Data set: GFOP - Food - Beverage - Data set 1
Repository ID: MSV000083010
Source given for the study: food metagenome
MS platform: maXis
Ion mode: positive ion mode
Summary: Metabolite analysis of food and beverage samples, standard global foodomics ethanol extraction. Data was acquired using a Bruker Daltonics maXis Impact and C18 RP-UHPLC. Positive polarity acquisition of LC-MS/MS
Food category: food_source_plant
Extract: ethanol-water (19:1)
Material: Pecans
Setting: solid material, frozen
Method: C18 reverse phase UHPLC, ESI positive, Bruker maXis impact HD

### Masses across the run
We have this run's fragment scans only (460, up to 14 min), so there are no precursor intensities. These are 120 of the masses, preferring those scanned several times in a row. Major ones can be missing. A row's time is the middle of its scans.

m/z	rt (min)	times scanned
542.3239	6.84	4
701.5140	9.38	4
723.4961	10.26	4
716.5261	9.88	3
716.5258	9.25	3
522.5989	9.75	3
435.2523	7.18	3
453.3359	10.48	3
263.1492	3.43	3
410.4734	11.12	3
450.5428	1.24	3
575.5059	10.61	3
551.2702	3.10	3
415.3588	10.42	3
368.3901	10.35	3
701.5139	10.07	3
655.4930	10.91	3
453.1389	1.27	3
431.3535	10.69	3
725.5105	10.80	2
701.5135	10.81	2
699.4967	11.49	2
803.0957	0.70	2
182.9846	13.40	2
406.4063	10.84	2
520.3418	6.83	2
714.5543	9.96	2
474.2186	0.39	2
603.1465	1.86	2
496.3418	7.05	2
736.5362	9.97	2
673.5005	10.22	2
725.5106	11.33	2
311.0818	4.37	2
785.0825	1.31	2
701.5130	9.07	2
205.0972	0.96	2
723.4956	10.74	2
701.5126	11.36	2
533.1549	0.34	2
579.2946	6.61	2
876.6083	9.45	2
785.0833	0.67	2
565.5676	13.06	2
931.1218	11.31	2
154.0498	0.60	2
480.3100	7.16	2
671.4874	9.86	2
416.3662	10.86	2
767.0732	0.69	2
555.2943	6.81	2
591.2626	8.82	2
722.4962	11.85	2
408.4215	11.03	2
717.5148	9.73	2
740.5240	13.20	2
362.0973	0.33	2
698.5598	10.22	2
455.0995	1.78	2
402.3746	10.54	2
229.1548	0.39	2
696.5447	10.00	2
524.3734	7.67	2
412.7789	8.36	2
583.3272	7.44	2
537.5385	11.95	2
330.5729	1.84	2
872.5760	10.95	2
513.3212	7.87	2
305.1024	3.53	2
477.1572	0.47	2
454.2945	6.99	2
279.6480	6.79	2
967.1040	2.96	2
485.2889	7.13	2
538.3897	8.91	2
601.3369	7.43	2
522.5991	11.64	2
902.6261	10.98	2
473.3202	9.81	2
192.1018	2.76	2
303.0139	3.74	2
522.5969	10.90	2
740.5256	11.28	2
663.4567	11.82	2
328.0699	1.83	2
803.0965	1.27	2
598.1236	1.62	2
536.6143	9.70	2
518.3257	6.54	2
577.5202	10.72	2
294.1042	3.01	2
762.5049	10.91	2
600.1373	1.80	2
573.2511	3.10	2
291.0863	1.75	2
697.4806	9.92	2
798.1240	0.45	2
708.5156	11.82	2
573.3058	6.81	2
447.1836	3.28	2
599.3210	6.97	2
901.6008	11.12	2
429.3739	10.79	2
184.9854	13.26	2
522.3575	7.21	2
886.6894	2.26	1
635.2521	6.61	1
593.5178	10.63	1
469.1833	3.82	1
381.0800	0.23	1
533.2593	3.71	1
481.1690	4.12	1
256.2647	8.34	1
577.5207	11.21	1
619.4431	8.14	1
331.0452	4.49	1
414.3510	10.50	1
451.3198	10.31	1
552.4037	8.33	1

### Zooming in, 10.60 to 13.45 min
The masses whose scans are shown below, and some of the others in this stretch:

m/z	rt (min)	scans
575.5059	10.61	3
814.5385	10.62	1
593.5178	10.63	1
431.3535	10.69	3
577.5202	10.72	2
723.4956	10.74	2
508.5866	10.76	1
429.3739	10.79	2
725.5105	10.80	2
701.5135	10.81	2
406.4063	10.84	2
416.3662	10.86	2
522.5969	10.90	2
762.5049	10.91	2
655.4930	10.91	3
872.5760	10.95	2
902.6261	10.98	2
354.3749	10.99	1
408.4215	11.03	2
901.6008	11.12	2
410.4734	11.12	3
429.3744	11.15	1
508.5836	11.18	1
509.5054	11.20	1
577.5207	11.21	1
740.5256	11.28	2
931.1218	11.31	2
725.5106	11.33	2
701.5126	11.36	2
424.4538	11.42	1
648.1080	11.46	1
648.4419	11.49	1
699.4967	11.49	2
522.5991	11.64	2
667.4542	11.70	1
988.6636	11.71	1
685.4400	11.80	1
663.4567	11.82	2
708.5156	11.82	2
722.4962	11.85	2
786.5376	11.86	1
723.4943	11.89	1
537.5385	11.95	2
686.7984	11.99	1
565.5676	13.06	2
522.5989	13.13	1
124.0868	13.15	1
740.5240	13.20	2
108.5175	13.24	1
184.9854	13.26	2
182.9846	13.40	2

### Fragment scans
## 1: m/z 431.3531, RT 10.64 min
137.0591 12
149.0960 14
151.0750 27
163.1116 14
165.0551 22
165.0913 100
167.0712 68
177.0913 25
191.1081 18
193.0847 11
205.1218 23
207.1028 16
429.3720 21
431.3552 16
Ion formula probably C28H47O3+. A better scan would help confirm this.
Possible structures for C28H46O3 [M+H]+ (probability):
CC1=C(C)C2=C(CCC(C)(CCCC(C)CCCC(C)CCCC(C)C)O2)C(=O)C1=O, p=0.07
CC(=CCC1=C(O)C(C)=C(C)C(=O)C1=O)CCCC(C)CCCC(C)CCCC(C)C, p=0.04
Cc1c(O)cc2c(c1C)OC(C)(CCCC(C)CCCC(C)CCCC(C)C)CC2=O, p=0.03
none of these, p=0.86
Fragment ions:
431.3552 C28H47O3+ (precursor)
207.1028 C12H15O3+
205.1218 C13H17O2+
193.0847 C11H13O3+
191.1081 C12H15O2+
177.0913 C11H13O2+
167.0712 C9H11O3+
165.0913 C10H13O2+
165.0551 C9H9O3+
163.1116 C11H15O+
151.0750 C9H11O2+
149.0960 C10H13O+
137.0591 C8H9O2+

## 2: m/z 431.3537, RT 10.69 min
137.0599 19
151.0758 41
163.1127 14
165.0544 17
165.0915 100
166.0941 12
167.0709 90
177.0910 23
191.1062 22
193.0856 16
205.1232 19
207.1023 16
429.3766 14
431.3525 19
Ion formula probably C28H47O3+. A better scan would help confirm this.
Possible structures for C28H46O3 [M+H]+ (probability):
CC1=C(C)C2=C(CCC(C)(CCCC(C)CCCC(C)CCCC(C)C)O2)C(=O)C1=O, p=0.07
CC(=CCC1=C(O)C(C)=C(C)C(=O)C1=O)CCCC(C)CCCC(C)CCCC(C)C, p=0.04
Cc1c(O)cc2c(c1C)OC(C)(CCCC(C)CCCC(C)CCCC(C)C)CC2=O, p=0.03
none of these, p=0.86
Fragment ions:
431.3525 C28H47O3+ (precursor)
207.1023 C12H15O3+
205.1232 C13H17O2+
193.0856 C11H13O3+
191.1062 C12H15O2+
177.0910 C11H13O2+
167.0709 C9H11O3+
165.0915 C10H13O2+
165.0544 C9H9O3+
163.1127 C11H15O+
151.0758 C9H11O2+
137.0599 C8H9O2+

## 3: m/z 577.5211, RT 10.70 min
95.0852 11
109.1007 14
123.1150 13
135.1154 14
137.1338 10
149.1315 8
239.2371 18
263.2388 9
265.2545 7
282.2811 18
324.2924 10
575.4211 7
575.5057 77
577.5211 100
The ion is C37H69O4+.

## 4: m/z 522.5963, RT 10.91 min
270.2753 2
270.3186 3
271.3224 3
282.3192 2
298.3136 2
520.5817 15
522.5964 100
The ion is C36H76N+. A better scan would help confirm this.

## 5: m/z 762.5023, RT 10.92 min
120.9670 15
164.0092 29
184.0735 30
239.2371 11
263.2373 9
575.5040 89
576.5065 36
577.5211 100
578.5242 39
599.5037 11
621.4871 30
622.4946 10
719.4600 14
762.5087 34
Ion formula probably C41H74NNaO8P+. Likely class: Glycerophospholipids.
Fragment ions:
762.5087 C41H74NNaO8P+ (precursor)
719.4600 C39H69NaO8P+ (C2H5N lost)
263.2373 C18H31O+
239.2371 C16H31O+
164.0092 C2H8NNaO4P+

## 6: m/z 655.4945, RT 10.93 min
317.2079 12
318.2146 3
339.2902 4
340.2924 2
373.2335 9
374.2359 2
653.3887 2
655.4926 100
Ion formula probably C39H68NaO6+.
Fragment ions:
655.4926 C39H68NaO6+ (precursor)
373.2335 C21H34NaO4+
339.2902 C21H39O3+
317.2079 C18H30NaO3+

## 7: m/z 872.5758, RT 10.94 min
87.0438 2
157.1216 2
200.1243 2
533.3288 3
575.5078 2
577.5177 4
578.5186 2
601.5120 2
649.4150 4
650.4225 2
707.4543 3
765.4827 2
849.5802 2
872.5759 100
Ion formula probably C50H83NO9P+. A better scan would help confirm this.
Fragment ions:
872.5759 C50H83NO9P+ (precursor)
577.5177 C37H69O4+
533.3288 C34H45O5+
157.1216 C9H17O2+
87.0438 C4H7O2+

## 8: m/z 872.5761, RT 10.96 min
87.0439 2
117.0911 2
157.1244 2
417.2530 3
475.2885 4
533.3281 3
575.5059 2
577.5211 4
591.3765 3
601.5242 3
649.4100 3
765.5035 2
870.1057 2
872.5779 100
Ion formula probably C50H83NO9P+. A better scan would help confirm this.
Fragment ions:
872.5779 C50H83NO9P+ (precursor)
765.5035 C43H74O9P+
577.5211 C37H69O4+
575.5059 C37H67O4+
417.2530 C25H38O3P+
117.0911 C6H13O2+
87.0439 C4H7O2+

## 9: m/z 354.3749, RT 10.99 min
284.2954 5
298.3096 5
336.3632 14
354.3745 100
Likely formula C23H47NO ([M+H]+, ion C23H48NO+).
Fragment ions:
354.3745 C23H48NO+ (precursor)
336.3632 C23H46N+ (H2O lost)
298.3096 C19H40NO+ (C4H8 lost)
284.2954 C18H38NO+ (C5H10 lost)

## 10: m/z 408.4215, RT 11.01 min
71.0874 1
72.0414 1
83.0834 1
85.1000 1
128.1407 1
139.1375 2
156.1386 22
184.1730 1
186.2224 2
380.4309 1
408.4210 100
Likely formula C27H53NO ([M+H]+, ion C27H54NO+). A better scan would help confirm this.
Fragment ions:
408.4210 C27H54NO+ (precursor)
186.2224 C12H28N+
156.1386 C9H18NO+

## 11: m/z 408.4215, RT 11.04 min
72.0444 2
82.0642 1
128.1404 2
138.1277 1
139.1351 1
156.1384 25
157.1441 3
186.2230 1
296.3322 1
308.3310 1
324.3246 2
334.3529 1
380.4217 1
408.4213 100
Likely formula C27H53NO ([M+H]+, ion C27H54NO+).
Fragment ions:
408.4213 C27H54NO+ (precursor)
324.3246 C21H42NO+ (C6H12 lost)
156.1384 C9H18NO+
138.1277 C9H16N+
82.0642 C5H8N+
72.0444 C3H6NO+

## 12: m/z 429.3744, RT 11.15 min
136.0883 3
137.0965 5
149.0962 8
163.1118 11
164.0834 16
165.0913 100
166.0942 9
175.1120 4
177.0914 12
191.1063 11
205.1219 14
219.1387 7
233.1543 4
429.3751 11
Likely formula C29H48O2 ([M+H]+, ion C29H49O2+). Likely class: Prenol lipids.
Fragment ions:
429.3751 C29H49O2+ (precursor)
219.1387 C14H19O2+
205.1219 C13H17O2+
191.1063 C12H15O2+
177.0914 C11H13O2+
165.0913 C10H13O2+
164.0834 C10H12O2+•
163.1118 C11H15O+
149.0962 C10H13O+
137.0965 C9H13O+

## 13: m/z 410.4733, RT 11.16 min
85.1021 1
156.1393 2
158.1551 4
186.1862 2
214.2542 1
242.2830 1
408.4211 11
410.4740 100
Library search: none. No formula scored well. Low-mass fragments fit 158.1551 C9H20NO+, 156.1393 C9H18NO+, 85.1021 C6H13+.

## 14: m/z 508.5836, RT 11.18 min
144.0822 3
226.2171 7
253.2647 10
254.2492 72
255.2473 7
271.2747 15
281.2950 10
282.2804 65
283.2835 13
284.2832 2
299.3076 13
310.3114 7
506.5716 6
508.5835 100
The ion is C35H74N+. A better scan would help confirm this. Much of the strong signal is not assigned to this ion.

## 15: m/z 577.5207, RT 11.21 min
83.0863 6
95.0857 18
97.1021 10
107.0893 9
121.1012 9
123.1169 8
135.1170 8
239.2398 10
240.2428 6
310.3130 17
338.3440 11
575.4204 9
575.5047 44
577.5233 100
The ion is C37H69O4+.

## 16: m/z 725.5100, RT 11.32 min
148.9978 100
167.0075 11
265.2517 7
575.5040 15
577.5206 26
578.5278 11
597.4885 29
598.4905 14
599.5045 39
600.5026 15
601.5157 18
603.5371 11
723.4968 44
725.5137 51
Likely formula C39H75O8P ([M+Na]+, ion C39H75NaO8P+).
Fragment ions:
725.5137 C39H75NaO8P+ (precursor)
603.5371 C37H72NaO4+
601.5157 C37H70NaO4+
599.5045 C37H68NaO4+
167.0075 C2H9NaO5P+
148.9978 C2H7NaO4P+

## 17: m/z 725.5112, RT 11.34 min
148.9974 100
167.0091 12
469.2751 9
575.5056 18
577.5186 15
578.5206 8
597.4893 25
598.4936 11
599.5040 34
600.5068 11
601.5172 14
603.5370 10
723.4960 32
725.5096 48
Likely formula C39H75O8P ([M+Na]+, ion C39H75NaO8P+).
Fragment ions:
725.5096 C39H75NaO8P+ (precursor)
603.5370 C37H72NaO4+
601.5172 C37H70NaO4+
599.5040 C37H68NaO4+
167.0091 C2H9NaO5P+
148.9974 C2H7NaO4P+

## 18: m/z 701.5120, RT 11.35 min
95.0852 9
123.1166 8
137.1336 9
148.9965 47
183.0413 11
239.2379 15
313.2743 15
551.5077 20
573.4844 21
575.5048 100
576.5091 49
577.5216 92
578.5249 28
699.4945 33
[M+H]+ of C39H73O8P; a weak lead is CCCCCC=CCC=CCCCCCCCC(=O)OCC(COP(=O)(O)OCC)OC(=O)CCCCCCCCCCCCCCC or something close to it.
Fragment ions:
577.5216 C37H69O4+
575.5048 C37H67O4+
551.5077 C35H67O4+
313.2743 C19H37O3+
239.2379 C16H31O+
183.0413 C5H12O5P+
137.1336 C10H17+
123.1166 C9H15+
95.0852 C7H11+

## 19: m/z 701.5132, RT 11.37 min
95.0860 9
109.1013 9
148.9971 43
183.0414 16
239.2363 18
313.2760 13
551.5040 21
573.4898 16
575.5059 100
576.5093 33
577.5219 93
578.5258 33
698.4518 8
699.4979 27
[M+H]+ of C39H73O8P; a weak lead is CCCCCC=CCC=CCCCCCCCC(=O)OCC(COP(=O)(O)OCC)OC(=O)CCCCCCCCCCCCCCC or something close to it.
Fragment ions:
577.5219 C37H69O4+
575.5059 C37H67O4+
573.4898 C37H65O4+
551.5040 C35H67O4+
313.2760 C19H37O3+
239.2363 C16H31O+
183.0414 C5H12O5P+
109.1013 C8H13+
95.0860 C7H11+

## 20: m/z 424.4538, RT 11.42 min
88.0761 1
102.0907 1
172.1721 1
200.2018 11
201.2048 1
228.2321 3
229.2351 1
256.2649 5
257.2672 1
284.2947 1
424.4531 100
Likely formula C28H57NO ([M+H]+, ion C28H58NO+). Likely class: Fatty Acyls.
Possible structures for C28H57NO [M+H]+ (probability):
N-hexadecyldodecanamide, CCCCCCCCCCCCCCCCNC(=O)CCCCCCCCCCC, p=0.46
N-dodecylhexadecanamide, CCCCCCCCCCCCCCCC(=O)NCCCCCCCCCCCC, p=0.14
N-octadecyldecanamide, CCCCCCCCCCCCCCCCCCNC(=O)CCCCCCCCC, p=0.07
N-octylicosanamide, CCCCCCCCCCCCCCCCCCCC(=O)NCCCCCCCC, p=0.04
N-tetradecyltetradecanamide, CCCCCCCCCCCCCCNC(=O)CCCCCCCCCCCCC, p=0.03
none of these, p=0.26
Fragment ions:
424.4531 C28H58NO+ (precursor)
284.2947 C18H38NO+
256.2649 C16H34NO+
228.2321 C14H30NO+
200.2018 C12H26NO+
102.0907 C5H12NO+
88.0761 C4H10NO+

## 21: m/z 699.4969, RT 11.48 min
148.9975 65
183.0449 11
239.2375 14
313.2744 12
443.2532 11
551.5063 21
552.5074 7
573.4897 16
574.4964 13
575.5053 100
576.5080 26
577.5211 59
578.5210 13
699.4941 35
Ion formula probably C37H73NaO8P+. A better scan would help confirm this.
Possible structures for C37H73O8P [M+Na]+ (probability):
1,2-dipalmitoyl-glycero-3-phosphoethanol, CCCCCCCCCCCCCCCC(=O)OCC(COP(=O)(O)OCC)OC(=O)CCCCCCCCCCCCCCC, p=0.22
CCCCCCCCCCCCCCCC(=O)OCC(COP(=O)(OC)OC)OC(=O)CCCCCCCCCCCCCCC, p=0.08
CCCCCCCCCCCCCCCC(=O)OCC(COP(=O)(O)CCO)OC(=O)CCCCCCCCCCCCCCC, p=0.07
none of these, p=0.63
Fragment ions:
699.4941 C37H73NaO8P+ (precursor)
577.5211 C35H70NaO4+
575.5053 C35H68NaO4+
573.4897 C35H66NaO4+
551.5063 C35H67O4+
443.2532 C21H41NaO6P+
313.2744 C19H37O3+
239.2375 C16H31O+
183.0449 C12H7O2+
148.9975 C2H7NaO4P+

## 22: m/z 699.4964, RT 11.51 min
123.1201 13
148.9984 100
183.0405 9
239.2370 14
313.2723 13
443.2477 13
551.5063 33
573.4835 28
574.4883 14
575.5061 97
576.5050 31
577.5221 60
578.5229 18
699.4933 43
Ion formula probably C37H73NaO8P+. A better scan would help confirm this.
Possible structures for C37H73O8P [M+Na]+ (probability):
1,2-dipalmitoyl-glycero-3-phosphoethanol, CCCCCCCCCCCCCCCC(=O)OCC(COP(=O)(O)OCC)OC(=O)CCCCCCCCCCCCCCC, p=0.22
CCCCCCCCCCCCCCCC(=O)OCC(COP(=O)(OC)OC)OC(=O)CCCCCCCCCCCCCCC, p=0.08
CCCCCCCCCCCCCCCC(=O)OCC(COP(=O)(O)CCO)OC(=O)CCCCCCCCCCCCCCC, p=0.07
none of these, p=0.63
Fragment ions:
699.4933 C37H73NaO8P+ (precursor)
573.4835 C35H66NaO4+
551.5063 C35H67O4+
313.2723 C19H37O3+
239.2370 C16H31O+
148.9984 C2H7NaO4P+

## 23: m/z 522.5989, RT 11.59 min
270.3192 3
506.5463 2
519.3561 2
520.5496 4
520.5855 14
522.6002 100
The ion is C36H76N+.

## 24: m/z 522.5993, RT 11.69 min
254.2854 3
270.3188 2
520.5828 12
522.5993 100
The ion is C36H76N+.

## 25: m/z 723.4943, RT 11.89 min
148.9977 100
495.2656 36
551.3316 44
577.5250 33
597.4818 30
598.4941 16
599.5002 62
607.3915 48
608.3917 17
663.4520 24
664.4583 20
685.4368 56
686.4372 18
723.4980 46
Ion formula probably C41H72O8P+. Another ion of the same compound would help confirm this. Much of the strong signal is not assigned to this ion.

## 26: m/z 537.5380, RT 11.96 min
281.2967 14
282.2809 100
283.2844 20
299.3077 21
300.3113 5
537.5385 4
[M+H]+ of C34H68N2O2; a weak lead is N-[2-(hexadecanoylamino)ethyl]hexadecanamide, CCCCCCCCCCCCCCCC(=O)NCCNC(=O)CCCCCCCCCCCCCCC or something close to it.
Fragment ions:
537.5385 C34H69N2O2+ (precursor)
299.3077 C18H39N2O+
282.2809 C18H36NO+
281.2967 C18H37N2+

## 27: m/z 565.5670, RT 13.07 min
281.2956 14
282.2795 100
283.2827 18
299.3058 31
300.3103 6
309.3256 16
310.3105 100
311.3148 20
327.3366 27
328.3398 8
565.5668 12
[M+H]+ of C36H72N2O2; a weak lead is N-[2-(hexadecanoylamino)ethyl]octadecanamide, CCCCCCCCCCCCCCCCCC(=O)NCCNC(=O)CCCCCCCCCCCCCCC or something close to it.
Fragment ions:
565.5668 C36H73N2O2+ (precursor)
327.3366 C20H43N2O+
310.3105 C20H40NO+
309.3256 C20H41N2+
299.3058 C18H39N2O+
282.2795 C18H36NO+
281.2956 C18H37N2+

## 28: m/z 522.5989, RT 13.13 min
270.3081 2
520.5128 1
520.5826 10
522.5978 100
The ion is C36H76N+.

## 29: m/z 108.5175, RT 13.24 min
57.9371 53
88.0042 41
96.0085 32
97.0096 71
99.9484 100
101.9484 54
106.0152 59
Reads as inorganic or metal-containing ion. A better scan would help confirm this.

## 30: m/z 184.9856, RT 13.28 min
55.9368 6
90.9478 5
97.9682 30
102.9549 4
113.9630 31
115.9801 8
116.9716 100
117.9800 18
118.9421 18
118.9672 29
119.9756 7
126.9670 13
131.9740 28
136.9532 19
Reads as inorganic or metal-containing ion.

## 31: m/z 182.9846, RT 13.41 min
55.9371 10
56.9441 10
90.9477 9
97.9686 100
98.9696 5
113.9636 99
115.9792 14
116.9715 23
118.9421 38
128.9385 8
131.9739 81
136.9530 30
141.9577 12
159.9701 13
Reads as inorganic or metal-containing ion.

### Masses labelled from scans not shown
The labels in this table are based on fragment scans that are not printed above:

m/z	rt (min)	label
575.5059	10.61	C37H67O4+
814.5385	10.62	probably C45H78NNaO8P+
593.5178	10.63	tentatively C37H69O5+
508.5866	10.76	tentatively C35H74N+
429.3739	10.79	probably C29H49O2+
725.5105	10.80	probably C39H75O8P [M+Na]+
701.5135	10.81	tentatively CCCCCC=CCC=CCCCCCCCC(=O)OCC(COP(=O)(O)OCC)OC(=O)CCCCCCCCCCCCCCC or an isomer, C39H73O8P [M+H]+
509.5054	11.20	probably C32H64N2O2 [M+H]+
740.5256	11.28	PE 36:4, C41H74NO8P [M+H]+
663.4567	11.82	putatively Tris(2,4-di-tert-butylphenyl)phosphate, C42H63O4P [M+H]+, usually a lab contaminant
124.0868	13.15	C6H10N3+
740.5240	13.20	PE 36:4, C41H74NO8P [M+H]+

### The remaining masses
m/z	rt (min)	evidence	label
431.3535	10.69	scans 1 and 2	tentatively C28H47O3+
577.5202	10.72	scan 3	probably C37H69O4+
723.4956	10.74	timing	probably [M+Na]+ of the molecule that gives 701.5135 (C39H73O8P)
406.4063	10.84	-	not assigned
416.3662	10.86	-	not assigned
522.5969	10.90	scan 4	probably C36H76N+
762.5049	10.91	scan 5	tentatively C41H74NNaO8P+
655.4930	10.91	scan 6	tentatively C39H68NaO6+
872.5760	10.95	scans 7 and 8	tentatively C50H83NO9P+
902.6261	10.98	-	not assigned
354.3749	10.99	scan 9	probably C23H47NO [M+H]+
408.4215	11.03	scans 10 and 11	probably C27H53NO [M+H]+
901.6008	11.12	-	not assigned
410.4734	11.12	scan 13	not assigned
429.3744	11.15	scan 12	probably C29H48O2 [M+H]+
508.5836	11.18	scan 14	probably C35H74N+ (the spectrum may be mixed)
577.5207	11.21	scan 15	probably C37H69O4+
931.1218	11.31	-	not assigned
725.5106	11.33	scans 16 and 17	probably C39H75O8P [M+Na]+
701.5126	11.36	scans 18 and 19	tentatively CCCCCC=CCC=CCCCCCCCC(=O)OCC(COP(=O)(O)OCC)OC(=O)CCCCCCCCCCCCCCC or an isomer, C39H73O8P [M+H]+
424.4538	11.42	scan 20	probably C28H57NO [M+H]+
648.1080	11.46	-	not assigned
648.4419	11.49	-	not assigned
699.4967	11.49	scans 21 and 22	tentatively C37H73NaO8P+
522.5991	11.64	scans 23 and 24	probably C36H76N+
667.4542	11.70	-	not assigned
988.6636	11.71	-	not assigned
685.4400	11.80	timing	probably [M+Na]+ of the molecule that gives 663.4567 (putatively Tris(2,4-di-tert-butylphenyl)phosphate), usually a lab contaminant
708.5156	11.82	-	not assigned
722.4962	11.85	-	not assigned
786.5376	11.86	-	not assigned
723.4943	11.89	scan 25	tentatively C41H72O8P+ (the spectrum may be mixed)
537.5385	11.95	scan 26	tentatively N-[2-(hexadecanoylamino)ethyl]hexadecanamide or an isomer, C34H68N2O2 [M+H]+, usually a lab contaminant
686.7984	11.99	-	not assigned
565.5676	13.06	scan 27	tentatively N-[2-(hexadecanoylamino)ethyl]octadecanamide or an isomer, C36H72N2O2 [M+H]+, usually a lab contaminant
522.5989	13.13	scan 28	probably C36H76N+
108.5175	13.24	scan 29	probably an inorganic or metal-containing ion
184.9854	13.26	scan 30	probably an inorganic or metal-containing ion
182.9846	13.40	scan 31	probably an inorganic or metal-containing ion

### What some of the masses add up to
- At 10.81 min, 2 masses probably come from one molecule, tentatively CCCCCC=CCC=CCCCCCCCC(=O)OCC(COP(=O)(O)OCC)OC(=O)CCCCCCCCCCCCCCC or an isomer (C39H73O8P): 701.5135 [M+H]+ and 723.4956 [M+Na]+.
- At 11.82 min, 2 masses probably come from one molecule, putatively Tris(2,4-di-tert-butylphenyl)phosphate (C42H63O4P), usually a lab contaminant: 663.4567 [M+H]+ and 685.4400 [M+Na]+.